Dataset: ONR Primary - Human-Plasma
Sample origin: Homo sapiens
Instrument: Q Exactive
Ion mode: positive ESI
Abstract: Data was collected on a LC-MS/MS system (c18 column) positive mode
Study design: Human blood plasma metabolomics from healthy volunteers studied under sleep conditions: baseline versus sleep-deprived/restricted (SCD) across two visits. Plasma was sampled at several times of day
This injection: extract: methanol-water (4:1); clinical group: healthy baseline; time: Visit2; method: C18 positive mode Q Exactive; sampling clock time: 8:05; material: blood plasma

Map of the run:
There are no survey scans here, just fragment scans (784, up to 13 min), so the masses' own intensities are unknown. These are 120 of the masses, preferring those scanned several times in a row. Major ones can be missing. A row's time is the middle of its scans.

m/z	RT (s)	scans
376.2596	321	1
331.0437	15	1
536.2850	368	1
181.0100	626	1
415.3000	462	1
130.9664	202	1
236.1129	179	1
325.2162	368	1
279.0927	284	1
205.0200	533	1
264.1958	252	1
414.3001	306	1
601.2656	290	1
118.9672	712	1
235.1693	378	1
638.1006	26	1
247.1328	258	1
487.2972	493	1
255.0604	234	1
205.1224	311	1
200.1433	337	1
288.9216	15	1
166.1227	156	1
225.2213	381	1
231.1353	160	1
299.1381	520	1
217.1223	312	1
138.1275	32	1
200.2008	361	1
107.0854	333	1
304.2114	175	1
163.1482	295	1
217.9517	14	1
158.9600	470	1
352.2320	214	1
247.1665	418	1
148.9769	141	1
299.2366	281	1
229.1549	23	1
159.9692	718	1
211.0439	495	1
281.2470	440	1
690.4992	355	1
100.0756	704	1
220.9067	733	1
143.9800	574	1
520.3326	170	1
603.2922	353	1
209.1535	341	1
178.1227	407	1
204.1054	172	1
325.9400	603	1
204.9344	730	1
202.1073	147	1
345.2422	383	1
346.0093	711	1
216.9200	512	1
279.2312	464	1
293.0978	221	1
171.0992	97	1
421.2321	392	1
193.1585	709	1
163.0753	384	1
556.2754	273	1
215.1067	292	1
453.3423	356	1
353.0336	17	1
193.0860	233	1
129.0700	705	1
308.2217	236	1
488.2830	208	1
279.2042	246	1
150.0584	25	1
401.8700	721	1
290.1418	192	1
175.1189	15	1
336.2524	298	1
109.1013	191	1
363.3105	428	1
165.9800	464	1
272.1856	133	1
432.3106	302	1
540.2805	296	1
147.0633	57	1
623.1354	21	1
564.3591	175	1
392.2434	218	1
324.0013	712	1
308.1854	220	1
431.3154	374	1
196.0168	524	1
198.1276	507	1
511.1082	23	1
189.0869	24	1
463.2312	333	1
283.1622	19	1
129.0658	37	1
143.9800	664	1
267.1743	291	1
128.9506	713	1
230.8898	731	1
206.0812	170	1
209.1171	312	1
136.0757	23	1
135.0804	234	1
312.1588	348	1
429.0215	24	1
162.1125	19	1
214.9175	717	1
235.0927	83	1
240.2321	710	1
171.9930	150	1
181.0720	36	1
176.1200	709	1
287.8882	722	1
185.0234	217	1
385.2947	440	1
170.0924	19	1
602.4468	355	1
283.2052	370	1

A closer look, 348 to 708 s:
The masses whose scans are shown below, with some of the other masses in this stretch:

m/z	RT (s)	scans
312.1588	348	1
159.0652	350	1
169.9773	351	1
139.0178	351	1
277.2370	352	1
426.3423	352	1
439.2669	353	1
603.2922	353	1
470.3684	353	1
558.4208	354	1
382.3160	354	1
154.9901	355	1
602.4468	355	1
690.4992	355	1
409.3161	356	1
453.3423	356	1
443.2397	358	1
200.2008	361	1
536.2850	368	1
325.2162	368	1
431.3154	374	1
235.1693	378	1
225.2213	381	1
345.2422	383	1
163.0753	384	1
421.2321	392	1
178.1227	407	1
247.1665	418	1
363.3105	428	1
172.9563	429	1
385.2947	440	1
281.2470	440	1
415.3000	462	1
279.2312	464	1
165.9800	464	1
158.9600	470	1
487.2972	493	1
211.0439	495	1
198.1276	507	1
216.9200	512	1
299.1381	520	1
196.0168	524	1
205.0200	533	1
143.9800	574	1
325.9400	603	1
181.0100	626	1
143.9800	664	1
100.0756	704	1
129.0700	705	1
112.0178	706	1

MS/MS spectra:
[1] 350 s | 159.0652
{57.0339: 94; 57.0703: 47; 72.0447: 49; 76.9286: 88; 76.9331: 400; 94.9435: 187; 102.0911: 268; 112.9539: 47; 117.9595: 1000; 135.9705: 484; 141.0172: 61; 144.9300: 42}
Likely inorganic or metal-containing ion.

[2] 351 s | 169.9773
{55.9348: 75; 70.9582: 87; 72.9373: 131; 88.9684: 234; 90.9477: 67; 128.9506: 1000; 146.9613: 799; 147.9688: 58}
Likely inorganic or metal-containing ion.

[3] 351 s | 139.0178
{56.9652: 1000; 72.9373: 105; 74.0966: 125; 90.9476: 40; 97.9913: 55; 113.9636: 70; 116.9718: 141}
Likely inorganic or metal-containing ion.

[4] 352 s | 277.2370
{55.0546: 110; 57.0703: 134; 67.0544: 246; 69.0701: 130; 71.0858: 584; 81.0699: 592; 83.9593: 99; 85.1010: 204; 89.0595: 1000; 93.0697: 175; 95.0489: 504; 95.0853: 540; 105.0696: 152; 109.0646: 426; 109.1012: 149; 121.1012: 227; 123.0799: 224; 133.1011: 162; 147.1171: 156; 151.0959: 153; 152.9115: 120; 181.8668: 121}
Assigned product ions: 95.0853 C7H11+, 95.0489 C6H7O+, 81.0699 C6H9+, 71.0858 C5H11+. Ion C15H33O4+, likely [M+H]+ of C15H32O4; structure open.

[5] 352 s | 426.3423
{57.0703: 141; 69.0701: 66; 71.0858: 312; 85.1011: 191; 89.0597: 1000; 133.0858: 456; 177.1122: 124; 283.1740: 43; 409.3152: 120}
Neutral losses: NH3 to 409.3152. Assigned ions: 133.0858 C6H13O3+, 89.0597 C4H9O2+. [M+NH4]+ of C21H44O7; a weak lead is CCCCCCCCCOCCOCCOCCOCCOCCOCCO or something close to it.
Ranked candidates for C21H44O7 [M+NH4]+:
  CCCCCCCCCOCCOCCOCCOCCOCCOCCO, p=0.37
  CC(C)CCCCCCOCCOCCOCCOCCOCCOCCO (in silico), p=0.04
  something else, p=0.59

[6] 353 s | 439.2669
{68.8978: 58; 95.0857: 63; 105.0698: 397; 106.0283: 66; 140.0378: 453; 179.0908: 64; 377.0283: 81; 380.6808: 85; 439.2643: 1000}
By mass alone: 106.0283 C6H4NO+, 105.0698 C8H9+, 95.0857 C7H11+. Formula: undetermined. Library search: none.

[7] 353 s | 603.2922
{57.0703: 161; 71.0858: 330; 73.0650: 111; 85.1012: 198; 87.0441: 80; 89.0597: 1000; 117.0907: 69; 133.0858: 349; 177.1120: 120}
Tentative composition C29H48O11P+. A better scan would help confirm this.

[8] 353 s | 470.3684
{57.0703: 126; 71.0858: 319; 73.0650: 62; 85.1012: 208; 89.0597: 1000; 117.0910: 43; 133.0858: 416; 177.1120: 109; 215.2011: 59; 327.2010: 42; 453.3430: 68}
[M+NH4]+ of C23H48O8; a weak lead is CCCCCCCCCOCCOCCOCCOCCOCCOCCOCCO or something close to it.
Ranked candidates for C23H48O8 [M+NH4]+:
  CCCCCCCCCOCCOCCOCCOCCOCCOCCOCCO, p=0.41
  CCC(C)CCCCCOCCOCCOCCOCCOCCOCCOCCO (in silico), p=0.03
  CC(C)CCCCCCOCCOCCOCCOCCOCCOCCOCCO (in silico), p=0.03
  something else, p=0.53

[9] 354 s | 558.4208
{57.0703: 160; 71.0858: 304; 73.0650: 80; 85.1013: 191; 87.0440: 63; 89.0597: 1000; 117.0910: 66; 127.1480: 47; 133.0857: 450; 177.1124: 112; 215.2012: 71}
Tentatively CCCCCCCCCOCCOCCOCCOCCOCCOCCOCCOCCOCCO (C27H56O10, [M+NH4]+). Likely class: Organooxygen compounds.
Ranked candidates for C27H56O10 [M+NH4]+:
  CCCCCCCCCOCCOCCOCCOCCOCCOCCOCCOCCOCCO, p=0.55
  something else, p=0.45

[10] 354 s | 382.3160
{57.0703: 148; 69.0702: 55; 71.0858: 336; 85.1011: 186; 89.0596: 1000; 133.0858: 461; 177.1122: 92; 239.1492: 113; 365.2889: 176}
Neutral losses: NH3 to 365.2889. [M+NH4]+ of C19H40O6; a weak lead is 3,6,9,12,15-Pentaoxatetracosan-1-ol, CCCCCCCCCOCCOCCOCCOCCOCCO or something close to it.
Ranked candidates for C19H40O6 [M+NH4]+:
  3,6,9,12,15-Pentaoxatetracosan-1-ol, CCCCCCCCCOCCOCCOCCOCCOCCO, p=0.37
  CCC(C)CCCCCOCCOCCOCCOCCOCCO, p=0.07
  CCCCCCC(C)COCCOCCOCCOCCOCCO, p=0.07
  CCCC(C)CCCCOCCOCCOCCOCCOCCO, p=0.05
  CCCCCC(C)CCOCCOCCOCCOCCOCCO, p=0.05
  something else, p=0.39

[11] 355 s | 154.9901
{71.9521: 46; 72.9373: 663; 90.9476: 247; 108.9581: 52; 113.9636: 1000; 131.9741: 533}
Likely inorganic or metal-containing ion.

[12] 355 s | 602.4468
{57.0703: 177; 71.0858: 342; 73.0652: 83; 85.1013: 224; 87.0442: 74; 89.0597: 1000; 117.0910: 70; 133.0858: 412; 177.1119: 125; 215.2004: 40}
Tentatively CCCCCCCCCOCCOCCOCCOCCOCCOCCOCCOCCOCCOCCO (C29H60O11, [M+NH4]+).
Ranked candidates for C29H60O11 [M+NH4]+:
  CCCCCCCCCOCCOCCOCCOCCOCCOCCOCCOCCOCCOCCO, p=0.60
  something else, p=0.40

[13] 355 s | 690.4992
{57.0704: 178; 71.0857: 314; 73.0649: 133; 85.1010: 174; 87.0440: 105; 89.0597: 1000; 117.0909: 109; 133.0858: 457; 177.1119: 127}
Tentatively CCCCCCCCCOCCOCCOCCOCCOCCOCCOCCOCCOCCOCCOCCOCCO (C33H68O13, [M+NH4]+).
Ranked candidates for C33H68O13 [M+NH4]+:
  CCCCCCCCCOCCOCCOCCOCCOCCOCCOCCOCCOCCOCCOCCOCCO, p=0.53
  something else, p=0.47

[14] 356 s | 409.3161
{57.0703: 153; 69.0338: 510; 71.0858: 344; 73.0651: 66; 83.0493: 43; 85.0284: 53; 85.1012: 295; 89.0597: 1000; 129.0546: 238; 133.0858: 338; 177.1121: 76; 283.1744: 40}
Appears at about the same time as scan 5, and the two masses fit one molecule, C21H44O7, as [M+NH4]+ there and [M+H]+ here. The ion is then C21H45O7+.

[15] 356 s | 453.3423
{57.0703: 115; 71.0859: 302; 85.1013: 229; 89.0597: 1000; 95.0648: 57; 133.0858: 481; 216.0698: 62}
Comes out with scan 8, and the two masses fit one molecule, C23H48O8, as [M+NH4]+ there and [M+H]+ here. Peaks explained: 133.0858 C6H13O3+, 89.0597 C4H9O2+, 71.0859 C5H11+. Tentatively CCCCCCCCCOCCOCCOCCOCCOCCOCCOCCO (C23H48O8, [M+H]+).
Ranked candidates for C23H48O8 [M+H]+:
  CCCCCCCCCOCCOCCOCCOCCOCCOCCOCCO, p=0.53
  CC(C)CCCCCCOCCOCCOCCOCCOCCOCCOCCO (in silico), p=0.03
  something else, p=0.44

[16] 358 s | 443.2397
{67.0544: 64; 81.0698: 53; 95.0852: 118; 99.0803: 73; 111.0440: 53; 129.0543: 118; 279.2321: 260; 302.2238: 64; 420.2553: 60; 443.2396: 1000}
Tentative composition C24H36NaO6+. A better scan would help confirm this.

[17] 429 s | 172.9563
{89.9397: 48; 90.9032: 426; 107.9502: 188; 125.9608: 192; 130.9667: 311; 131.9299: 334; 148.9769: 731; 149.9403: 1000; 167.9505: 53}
Likely inorganic or metal-containing ion.

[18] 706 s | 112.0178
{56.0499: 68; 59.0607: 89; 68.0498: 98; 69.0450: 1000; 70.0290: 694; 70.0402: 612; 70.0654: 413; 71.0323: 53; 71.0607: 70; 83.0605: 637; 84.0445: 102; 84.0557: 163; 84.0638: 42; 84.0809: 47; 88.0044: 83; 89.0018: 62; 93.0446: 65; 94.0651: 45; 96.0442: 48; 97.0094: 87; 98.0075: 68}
Formula: undetermined. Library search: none.

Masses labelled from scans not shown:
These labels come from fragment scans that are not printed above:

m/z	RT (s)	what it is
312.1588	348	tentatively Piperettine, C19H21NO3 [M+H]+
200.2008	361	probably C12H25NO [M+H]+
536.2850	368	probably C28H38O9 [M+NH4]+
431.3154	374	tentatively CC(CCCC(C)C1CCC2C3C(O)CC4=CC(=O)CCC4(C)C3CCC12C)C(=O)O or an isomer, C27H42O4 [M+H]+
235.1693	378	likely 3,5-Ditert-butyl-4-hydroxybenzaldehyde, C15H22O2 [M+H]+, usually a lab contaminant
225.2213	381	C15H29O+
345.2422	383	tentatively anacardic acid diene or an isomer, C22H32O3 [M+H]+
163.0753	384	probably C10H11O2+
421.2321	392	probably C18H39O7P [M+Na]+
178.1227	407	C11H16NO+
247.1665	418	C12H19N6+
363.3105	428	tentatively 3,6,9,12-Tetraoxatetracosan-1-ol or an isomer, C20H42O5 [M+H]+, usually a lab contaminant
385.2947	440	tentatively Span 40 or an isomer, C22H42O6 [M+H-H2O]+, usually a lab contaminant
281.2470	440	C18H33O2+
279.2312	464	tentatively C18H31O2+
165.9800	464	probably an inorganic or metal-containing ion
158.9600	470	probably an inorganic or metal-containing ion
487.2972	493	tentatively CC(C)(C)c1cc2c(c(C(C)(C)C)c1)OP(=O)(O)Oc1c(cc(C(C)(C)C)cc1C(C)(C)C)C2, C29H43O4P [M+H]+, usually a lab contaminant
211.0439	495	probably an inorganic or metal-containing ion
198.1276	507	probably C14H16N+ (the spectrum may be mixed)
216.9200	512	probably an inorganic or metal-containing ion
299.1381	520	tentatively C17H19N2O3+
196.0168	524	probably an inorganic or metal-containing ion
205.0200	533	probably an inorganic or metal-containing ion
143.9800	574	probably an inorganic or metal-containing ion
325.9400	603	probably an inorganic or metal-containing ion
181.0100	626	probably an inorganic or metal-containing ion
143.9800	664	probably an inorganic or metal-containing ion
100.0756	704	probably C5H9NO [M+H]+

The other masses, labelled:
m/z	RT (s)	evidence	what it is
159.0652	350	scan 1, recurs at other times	probably an inorganic or metal-containing ion (perhaps background, or a peak's tail)
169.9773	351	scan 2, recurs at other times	probably an inorganic or metal-containing ion (perhaps background, or a peak's tail)
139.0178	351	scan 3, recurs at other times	probably an inorganic or metal-containing ion (perhaps background, or a peak's tail)
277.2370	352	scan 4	probably C15H32O4 [M+H]+, in a PEG-type series, so probably a contaminant
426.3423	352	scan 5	tentatively CCCCCCCCCOCCOCCOCCOCCOCCOCCO or an isomer, C21H44O7 [M+NH4]+, usually a lab contaminant
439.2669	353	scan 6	unknown
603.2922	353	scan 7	tentatively C29H48O11P+
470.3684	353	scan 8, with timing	probably [M+NH4]+ of the molecule that gives 453.3423 (tentatively CCCCCCCCCOCCOCCOCCOCCOCCOCCOCCO), usually a lab contaminant
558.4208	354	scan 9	tentatively CCCCCCCCCOCCOCCOCCOCCOCCOCCOCCOCCOCCO, C27H56O10 [M+NH4]+, usually a lab contaminant
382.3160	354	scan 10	tentatively 3,6,9,12,15-Pentaoxatetracosan-1-ol or an isomer, C19H40O6 [M+NH4]+, usually a lab contaminant
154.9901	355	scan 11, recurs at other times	probably an inorganic or metal-containing ion (perhaps background, or a peak's tail)
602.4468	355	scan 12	tentatively CCCCCCCCCOCCOCCOCCOCCOCCOCCOCCOCCOCCOCCO, C29H60O11 [M+NH4]+, usually a lab contaminant
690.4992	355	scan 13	tentatively CCCCCCCCCOCCOCCOCCOCCOCCOCCOCCOCCOCCOCCOCCOCCO, C33H68O13 [M+NH4]+, usually a lab contaminant
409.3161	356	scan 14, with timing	probably [M+H]+ of the molecule that gives 426.3423 (tentatively CCCCCCCCCOCCOCCOCCOCCOCCOCCO or an isomer), usually a lab contaminant
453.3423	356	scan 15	tentatively CCCCCCCCCOCCOCCOCCOCCOCCOCCOCCO, C23H48O8 [M+H]+, usually a lab contaminant
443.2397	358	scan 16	tentatively C24H36NaO6+
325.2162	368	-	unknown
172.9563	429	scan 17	probably an inorganic or metal-containing ion
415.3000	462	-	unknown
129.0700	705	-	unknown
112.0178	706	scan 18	unknown

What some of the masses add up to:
- At 352 s, 2 masses probably come from one molecule, tentatively CCCCCCCCCOCCOCCOCCOCCOCCOCCO or an isomer (C21H44O7), usually a lab contaminant: 426.3423 [M+NH4]+ and 409.3161 [M+H]+.
- At 356 s, 2 masses probably come from one molecule, tentatively CCCCCCCCCOCCOCCOCCOCCOCCOCCOCCO (C23H48O8), usually a lab contaminant: 453.3423 [M+H]+ and 470.3684 [M+NH4]+.